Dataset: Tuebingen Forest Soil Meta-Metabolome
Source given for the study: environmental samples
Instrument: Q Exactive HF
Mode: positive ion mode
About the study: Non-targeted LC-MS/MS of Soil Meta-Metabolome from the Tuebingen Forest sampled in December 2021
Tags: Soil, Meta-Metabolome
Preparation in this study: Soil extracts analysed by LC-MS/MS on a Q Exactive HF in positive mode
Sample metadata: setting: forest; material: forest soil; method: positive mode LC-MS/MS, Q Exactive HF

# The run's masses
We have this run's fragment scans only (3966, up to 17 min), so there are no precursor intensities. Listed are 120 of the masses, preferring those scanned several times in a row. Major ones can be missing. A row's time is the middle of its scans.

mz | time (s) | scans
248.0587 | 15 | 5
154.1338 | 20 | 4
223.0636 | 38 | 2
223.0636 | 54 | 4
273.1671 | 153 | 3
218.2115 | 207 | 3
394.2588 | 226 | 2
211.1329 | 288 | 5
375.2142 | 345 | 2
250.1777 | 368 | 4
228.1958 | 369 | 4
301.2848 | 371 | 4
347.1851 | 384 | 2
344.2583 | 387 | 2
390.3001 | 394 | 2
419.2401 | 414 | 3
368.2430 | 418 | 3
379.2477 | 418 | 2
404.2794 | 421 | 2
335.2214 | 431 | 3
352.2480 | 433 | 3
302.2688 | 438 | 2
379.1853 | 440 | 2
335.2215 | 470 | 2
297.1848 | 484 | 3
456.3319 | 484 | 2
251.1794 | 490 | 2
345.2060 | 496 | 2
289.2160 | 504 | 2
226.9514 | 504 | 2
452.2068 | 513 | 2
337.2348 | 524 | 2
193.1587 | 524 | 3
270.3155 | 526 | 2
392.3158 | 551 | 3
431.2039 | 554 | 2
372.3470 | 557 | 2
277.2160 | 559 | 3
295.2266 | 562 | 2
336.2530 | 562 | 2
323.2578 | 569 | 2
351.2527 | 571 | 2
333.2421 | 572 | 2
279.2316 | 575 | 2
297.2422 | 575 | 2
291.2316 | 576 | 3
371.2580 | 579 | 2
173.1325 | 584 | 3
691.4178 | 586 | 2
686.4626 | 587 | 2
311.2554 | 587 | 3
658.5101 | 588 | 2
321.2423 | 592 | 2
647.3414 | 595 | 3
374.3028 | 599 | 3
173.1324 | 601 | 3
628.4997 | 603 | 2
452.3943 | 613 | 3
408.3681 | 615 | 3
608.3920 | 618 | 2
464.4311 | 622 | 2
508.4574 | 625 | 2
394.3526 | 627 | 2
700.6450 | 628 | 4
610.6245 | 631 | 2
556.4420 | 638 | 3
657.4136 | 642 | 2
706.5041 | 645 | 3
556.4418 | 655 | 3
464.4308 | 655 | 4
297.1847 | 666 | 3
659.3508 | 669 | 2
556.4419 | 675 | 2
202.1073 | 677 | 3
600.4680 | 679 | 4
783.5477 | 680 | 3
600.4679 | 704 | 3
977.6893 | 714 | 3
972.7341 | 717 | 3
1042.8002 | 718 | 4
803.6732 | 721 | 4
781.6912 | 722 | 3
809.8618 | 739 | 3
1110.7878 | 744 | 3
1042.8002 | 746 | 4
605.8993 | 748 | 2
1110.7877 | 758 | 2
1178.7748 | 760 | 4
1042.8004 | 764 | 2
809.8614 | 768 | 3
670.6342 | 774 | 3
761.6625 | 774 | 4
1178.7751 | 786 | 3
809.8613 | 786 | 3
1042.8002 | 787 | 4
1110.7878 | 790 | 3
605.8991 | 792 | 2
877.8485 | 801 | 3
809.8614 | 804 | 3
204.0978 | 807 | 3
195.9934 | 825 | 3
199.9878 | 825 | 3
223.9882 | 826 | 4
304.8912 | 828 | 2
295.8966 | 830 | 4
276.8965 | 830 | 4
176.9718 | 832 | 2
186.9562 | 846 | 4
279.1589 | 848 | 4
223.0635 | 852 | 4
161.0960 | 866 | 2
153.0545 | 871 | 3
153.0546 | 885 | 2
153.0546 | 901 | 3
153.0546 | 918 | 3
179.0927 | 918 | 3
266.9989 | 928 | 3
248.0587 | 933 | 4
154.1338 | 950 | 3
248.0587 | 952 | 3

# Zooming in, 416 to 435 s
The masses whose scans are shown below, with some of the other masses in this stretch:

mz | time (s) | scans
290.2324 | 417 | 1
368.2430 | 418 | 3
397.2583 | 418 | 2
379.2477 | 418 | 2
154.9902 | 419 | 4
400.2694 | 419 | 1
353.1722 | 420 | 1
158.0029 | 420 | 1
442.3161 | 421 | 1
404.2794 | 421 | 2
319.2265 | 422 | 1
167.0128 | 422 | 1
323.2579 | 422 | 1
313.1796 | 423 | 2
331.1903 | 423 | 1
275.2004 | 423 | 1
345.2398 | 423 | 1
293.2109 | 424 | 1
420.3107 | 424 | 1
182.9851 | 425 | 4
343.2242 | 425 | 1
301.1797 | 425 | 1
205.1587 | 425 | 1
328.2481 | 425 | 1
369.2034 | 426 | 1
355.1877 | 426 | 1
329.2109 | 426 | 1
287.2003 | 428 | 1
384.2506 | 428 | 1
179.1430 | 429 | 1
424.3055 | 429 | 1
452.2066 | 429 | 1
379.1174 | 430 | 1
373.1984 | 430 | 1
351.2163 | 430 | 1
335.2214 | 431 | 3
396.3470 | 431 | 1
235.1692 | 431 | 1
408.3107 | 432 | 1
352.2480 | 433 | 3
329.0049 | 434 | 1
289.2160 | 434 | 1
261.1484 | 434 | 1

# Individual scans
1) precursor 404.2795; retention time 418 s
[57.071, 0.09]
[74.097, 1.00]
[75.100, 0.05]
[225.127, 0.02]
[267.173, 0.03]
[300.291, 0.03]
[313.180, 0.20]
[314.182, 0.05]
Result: Tentative formulas, best first: C24H38NO4+ 0.66. The first would be C24H37NO4 as [M+H]+. If C24H38NO4+: fragment formulas: 74.097 C4H12N+, 57.071 C4H9+.

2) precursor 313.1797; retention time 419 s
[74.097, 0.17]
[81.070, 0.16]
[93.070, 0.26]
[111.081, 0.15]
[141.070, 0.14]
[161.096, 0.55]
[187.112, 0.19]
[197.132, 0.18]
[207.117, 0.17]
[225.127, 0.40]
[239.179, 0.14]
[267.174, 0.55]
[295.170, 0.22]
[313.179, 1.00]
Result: Fragment formulas: 267.174 C19H23O+, 225.127 C16H17O+, 161.096 C11H13O+. Likely formula C20H24O3 ([M+H]+, ion C20H25O3+).

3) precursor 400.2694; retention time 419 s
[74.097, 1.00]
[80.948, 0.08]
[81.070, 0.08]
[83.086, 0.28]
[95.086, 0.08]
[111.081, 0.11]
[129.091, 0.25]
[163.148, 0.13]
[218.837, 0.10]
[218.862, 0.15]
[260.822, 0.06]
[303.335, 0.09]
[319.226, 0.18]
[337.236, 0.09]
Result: Assigned product ions: 163.148 C12H19+, 129.091 C7H13O2+, 111.081 C7H11O+, 95.086 C7H11+, 83.086 C6H11+, 74.097 C4H12N+. Ion formula probably C21H38NO6+.

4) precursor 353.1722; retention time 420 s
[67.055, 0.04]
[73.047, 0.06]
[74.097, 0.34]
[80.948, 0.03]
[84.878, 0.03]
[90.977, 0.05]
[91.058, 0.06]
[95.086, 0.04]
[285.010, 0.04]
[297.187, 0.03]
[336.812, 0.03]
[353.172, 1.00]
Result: Ion formula probably C20H26NaO4+. A better scan would help confirm this.

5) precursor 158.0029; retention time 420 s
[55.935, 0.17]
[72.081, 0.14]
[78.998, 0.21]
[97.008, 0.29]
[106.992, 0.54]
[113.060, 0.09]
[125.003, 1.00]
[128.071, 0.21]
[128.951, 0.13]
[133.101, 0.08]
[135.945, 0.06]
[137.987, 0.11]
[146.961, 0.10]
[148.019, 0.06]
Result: Not annotated.

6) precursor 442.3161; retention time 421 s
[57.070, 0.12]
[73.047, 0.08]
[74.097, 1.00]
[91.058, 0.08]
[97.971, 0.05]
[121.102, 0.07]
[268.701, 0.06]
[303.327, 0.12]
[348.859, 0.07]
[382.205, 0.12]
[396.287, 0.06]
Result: Ion formula probably C24H44NO6+. This ion alone may not settle the call.

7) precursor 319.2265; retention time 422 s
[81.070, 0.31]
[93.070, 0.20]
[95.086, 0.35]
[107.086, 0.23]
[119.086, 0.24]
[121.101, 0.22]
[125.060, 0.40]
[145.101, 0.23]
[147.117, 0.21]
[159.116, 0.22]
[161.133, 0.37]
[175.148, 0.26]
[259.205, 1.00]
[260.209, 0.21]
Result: Assigned product ions: 259.205 C18H27O+, 125.060 C7H9O2+. Composition C20H31O3+; not identified further.

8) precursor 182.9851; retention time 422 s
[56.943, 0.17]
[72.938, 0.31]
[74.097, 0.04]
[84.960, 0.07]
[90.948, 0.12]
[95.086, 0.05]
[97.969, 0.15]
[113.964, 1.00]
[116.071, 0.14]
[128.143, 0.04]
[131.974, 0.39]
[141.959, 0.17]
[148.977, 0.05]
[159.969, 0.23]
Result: Likely inorganic or metal-containing ion.

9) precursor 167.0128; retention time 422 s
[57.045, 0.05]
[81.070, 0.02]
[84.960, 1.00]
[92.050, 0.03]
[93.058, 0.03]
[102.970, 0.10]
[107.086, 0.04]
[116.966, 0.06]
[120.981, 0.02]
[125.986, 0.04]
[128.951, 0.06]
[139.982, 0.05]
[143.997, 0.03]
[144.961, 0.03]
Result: Likely inorganic or metal-containing ion.

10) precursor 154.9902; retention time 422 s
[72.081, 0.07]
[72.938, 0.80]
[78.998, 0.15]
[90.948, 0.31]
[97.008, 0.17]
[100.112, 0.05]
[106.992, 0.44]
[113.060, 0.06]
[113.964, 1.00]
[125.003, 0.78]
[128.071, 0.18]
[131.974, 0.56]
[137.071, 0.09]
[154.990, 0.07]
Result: Likely iron adduct ion: FeC4H7N2O+.

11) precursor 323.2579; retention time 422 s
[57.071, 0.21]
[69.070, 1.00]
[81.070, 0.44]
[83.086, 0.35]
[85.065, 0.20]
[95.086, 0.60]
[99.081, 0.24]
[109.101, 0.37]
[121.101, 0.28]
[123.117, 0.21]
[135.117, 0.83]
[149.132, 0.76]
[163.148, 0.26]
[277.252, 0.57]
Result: Likely formula C20H34O3 ([M+H]+, ion C20H35O3+). Class: Prenol lipids.
Candidates for C20H34O3 [M+H]+, with the chance of each: Imbricatolic Acid, C=C1CCC2C(C)(C(=O)O)CCCC2(C)C1CCC(C)CCO, p=13%; not listed, p=87%

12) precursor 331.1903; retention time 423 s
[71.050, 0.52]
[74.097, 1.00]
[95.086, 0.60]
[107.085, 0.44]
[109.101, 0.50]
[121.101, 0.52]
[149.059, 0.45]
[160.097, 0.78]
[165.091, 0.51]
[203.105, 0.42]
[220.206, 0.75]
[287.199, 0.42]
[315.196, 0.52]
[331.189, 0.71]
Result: By mass alone: 165.091 C10H13O2+, 121.101 C9H13+, 109.101 C8H13+, 95.086 C7H11+, 71.050 C4H7O+.

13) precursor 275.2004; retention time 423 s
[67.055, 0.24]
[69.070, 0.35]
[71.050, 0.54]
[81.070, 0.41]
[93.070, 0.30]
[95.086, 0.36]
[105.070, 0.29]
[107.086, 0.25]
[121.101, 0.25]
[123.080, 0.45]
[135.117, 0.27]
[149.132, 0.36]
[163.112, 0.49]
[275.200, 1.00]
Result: Composition C18H27O2+; not identified further.

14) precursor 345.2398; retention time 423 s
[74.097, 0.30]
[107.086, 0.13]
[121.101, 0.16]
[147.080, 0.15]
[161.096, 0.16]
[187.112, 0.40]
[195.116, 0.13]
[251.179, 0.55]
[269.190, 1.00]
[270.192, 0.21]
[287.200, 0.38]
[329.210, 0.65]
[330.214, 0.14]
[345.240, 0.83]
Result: Appears at about the same time as scan 11, and together they fit one molecule, C20H34O3, as [M+H]+ there and [M+Na]+ here. That would make the ion C20H34NaO3+.

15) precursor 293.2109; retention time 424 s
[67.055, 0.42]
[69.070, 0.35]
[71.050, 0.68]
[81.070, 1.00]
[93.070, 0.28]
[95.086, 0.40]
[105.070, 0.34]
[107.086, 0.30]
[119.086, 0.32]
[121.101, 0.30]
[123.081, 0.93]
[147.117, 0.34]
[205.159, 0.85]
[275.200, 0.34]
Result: Composition C18H29O3+; not identified further.

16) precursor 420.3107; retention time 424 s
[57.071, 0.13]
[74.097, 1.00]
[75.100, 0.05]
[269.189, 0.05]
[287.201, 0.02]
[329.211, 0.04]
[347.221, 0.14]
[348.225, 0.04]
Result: Composition C25H42NO4+; not identified further.

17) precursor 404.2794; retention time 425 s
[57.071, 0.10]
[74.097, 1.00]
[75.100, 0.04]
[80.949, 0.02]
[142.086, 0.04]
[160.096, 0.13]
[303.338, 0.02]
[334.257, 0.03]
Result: Composition C24H38NO4+; not identified further. A better scan would help confirm this.

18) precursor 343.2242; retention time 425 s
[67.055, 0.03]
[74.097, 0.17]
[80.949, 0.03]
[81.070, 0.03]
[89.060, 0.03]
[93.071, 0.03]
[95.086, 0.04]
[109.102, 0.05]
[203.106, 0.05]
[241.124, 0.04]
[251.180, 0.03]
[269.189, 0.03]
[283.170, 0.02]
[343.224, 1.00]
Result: Likely formula C20H32O3 ([M+Na]+, ion C20H32NaO3+). This ion alone may not settle the call.

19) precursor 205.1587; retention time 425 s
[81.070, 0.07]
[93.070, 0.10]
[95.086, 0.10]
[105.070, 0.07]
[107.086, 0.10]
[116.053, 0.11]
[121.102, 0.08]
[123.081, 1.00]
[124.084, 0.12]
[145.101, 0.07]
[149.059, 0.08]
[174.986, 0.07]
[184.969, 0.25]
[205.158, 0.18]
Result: Assigned product ions: 123.081 C8H11O+, 107.086 C8H11+, 95.086 C7H11+. Composition C14H21O+; not identified further.

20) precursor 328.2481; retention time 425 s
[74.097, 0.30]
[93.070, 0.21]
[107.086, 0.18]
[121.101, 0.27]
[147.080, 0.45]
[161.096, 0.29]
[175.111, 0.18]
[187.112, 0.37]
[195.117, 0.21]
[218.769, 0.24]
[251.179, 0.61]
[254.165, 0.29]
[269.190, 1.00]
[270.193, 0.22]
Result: Composition C18H34NO4+; not identified further. This ion alone may not settle the call. Some main peaks are unassigned, so the spectrum may be mixed.

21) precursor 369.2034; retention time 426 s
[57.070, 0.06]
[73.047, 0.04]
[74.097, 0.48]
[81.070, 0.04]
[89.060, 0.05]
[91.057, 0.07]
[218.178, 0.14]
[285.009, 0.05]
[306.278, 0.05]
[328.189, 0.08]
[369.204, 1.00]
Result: Ion formula probably C21H30NaO4+. A better scan would help confirm this.

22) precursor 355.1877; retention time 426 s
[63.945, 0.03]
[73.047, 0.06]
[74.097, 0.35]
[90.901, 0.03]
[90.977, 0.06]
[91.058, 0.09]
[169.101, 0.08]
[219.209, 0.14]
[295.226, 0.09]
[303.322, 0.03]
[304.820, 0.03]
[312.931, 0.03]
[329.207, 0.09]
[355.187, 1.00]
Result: Composition C20H28NaO4+; not identified further. A better scan would help confirm this.

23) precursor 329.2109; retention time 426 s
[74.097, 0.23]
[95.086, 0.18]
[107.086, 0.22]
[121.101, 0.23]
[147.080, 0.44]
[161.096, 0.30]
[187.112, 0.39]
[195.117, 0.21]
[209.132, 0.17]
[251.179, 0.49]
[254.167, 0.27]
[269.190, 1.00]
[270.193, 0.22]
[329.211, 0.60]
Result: Fragments: 269.190 C19H25O+, 251.179 C19H23+, 187.112 C13H15O+, 161.096 C11H13O+, 147.080 C10H11O+, 121.101 C9H13+. Composition C21H29O3+; not identified further.

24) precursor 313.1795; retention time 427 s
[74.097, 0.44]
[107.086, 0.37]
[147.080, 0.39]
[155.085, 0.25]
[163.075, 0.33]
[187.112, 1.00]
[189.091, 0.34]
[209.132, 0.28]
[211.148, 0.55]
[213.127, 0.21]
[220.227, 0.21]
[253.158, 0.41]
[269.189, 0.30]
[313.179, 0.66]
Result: Fragments: 253.158 C18H21O+, 211.148 C16H19+, 187.112 C13H15O+. Ion formula probably C20H25O3+.

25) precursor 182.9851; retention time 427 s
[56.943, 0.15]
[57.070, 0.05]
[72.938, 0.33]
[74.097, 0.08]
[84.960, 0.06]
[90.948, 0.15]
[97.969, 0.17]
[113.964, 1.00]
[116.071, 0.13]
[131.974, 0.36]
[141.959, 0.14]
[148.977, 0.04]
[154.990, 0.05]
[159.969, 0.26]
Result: Likely inorganic or metal-containing ion.

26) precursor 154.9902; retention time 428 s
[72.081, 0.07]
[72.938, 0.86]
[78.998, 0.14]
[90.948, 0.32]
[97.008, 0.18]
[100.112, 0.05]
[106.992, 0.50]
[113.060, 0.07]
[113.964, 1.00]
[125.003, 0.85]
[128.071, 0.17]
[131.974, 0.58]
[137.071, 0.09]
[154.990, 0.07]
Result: Likely iron adduct ion: FeC4H7N2O+.

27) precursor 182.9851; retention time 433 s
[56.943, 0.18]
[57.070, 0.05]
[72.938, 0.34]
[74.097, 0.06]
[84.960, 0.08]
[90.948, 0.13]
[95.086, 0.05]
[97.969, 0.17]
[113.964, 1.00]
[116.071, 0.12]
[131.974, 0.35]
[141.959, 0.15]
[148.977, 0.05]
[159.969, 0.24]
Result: Likely inorganic or metal-containing ion.

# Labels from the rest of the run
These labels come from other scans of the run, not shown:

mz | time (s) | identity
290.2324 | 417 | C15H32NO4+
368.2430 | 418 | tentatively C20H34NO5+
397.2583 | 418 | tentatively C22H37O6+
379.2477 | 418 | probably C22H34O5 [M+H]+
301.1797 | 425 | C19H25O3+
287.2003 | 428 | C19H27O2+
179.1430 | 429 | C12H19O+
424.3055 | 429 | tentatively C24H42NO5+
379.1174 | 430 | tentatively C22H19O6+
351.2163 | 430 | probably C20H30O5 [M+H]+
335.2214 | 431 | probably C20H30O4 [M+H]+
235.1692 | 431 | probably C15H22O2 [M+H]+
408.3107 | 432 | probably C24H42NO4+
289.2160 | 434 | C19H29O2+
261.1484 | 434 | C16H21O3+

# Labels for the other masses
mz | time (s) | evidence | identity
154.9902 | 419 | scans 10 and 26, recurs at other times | probably an iron adduct ion (perhaps background, or a peak's tail)
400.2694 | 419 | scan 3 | tentatively C21H38NO6+
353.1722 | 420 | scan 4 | tentatively C20H26NaO4+
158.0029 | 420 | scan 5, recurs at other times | unlabelled (perhaps background, or a peak's tail)
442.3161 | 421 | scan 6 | tentatively C24H44NO6+
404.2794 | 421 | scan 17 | probably C24H38NO4+
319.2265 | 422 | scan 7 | C20H31O3+
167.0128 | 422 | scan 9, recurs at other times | probably an inorganic or metal-containing ion (perhaps background, or a peak's tail)
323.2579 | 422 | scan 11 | probably C20H34O3 [M+H]+
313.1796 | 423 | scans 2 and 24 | probably C20H24O3 [M+H]+
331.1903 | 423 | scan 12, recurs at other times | unlabelled (perhaps background, or a peak's tail)
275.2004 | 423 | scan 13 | C18H27O2+
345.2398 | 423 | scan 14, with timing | probably [M+Na]+ of the molecule that gives 323.2579 (C20H34O3)
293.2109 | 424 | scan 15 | C18H29O3+
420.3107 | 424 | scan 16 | C25H42NO4+
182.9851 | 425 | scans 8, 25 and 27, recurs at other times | probably an inorganic or metal-containing ion (perhaps background, or a peak's tail)
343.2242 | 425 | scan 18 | probably C20H32O3 [M+Na]+
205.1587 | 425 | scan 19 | C14H21O+
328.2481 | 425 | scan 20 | probably C18H34NO4+ (the spectrum may be mixed)
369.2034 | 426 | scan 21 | tentatively C21H30NaO4+
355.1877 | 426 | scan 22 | probably C20H28NaO4+
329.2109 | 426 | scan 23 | C21H29O3+
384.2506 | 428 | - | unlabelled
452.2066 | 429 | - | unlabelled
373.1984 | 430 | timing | probably [M+Na]+ of the molecule that gives 351.2163 (C20H30O5)
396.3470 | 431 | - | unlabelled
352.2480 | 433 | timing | probably [M+NH4]+ of the molecule that gives 335.2214 (C20H30O4)
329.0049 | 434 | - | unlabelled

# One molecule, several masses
- At 422 s, 2 masses probably come from one molecule, C20H34O3: 323.2579 [M+H]+ and 345.2398 [M+Na]+.
- At 430 s, 2 masses probably come from one molecule, C20H30O5: 351.2163 [M+H]+ and 373.1984 [M+Na]+.
- At 431 s, 2 masses probably come from one molecule, C20H30O4: 335.2214 [M+H]+ and 352.2480 [M+NH4]+.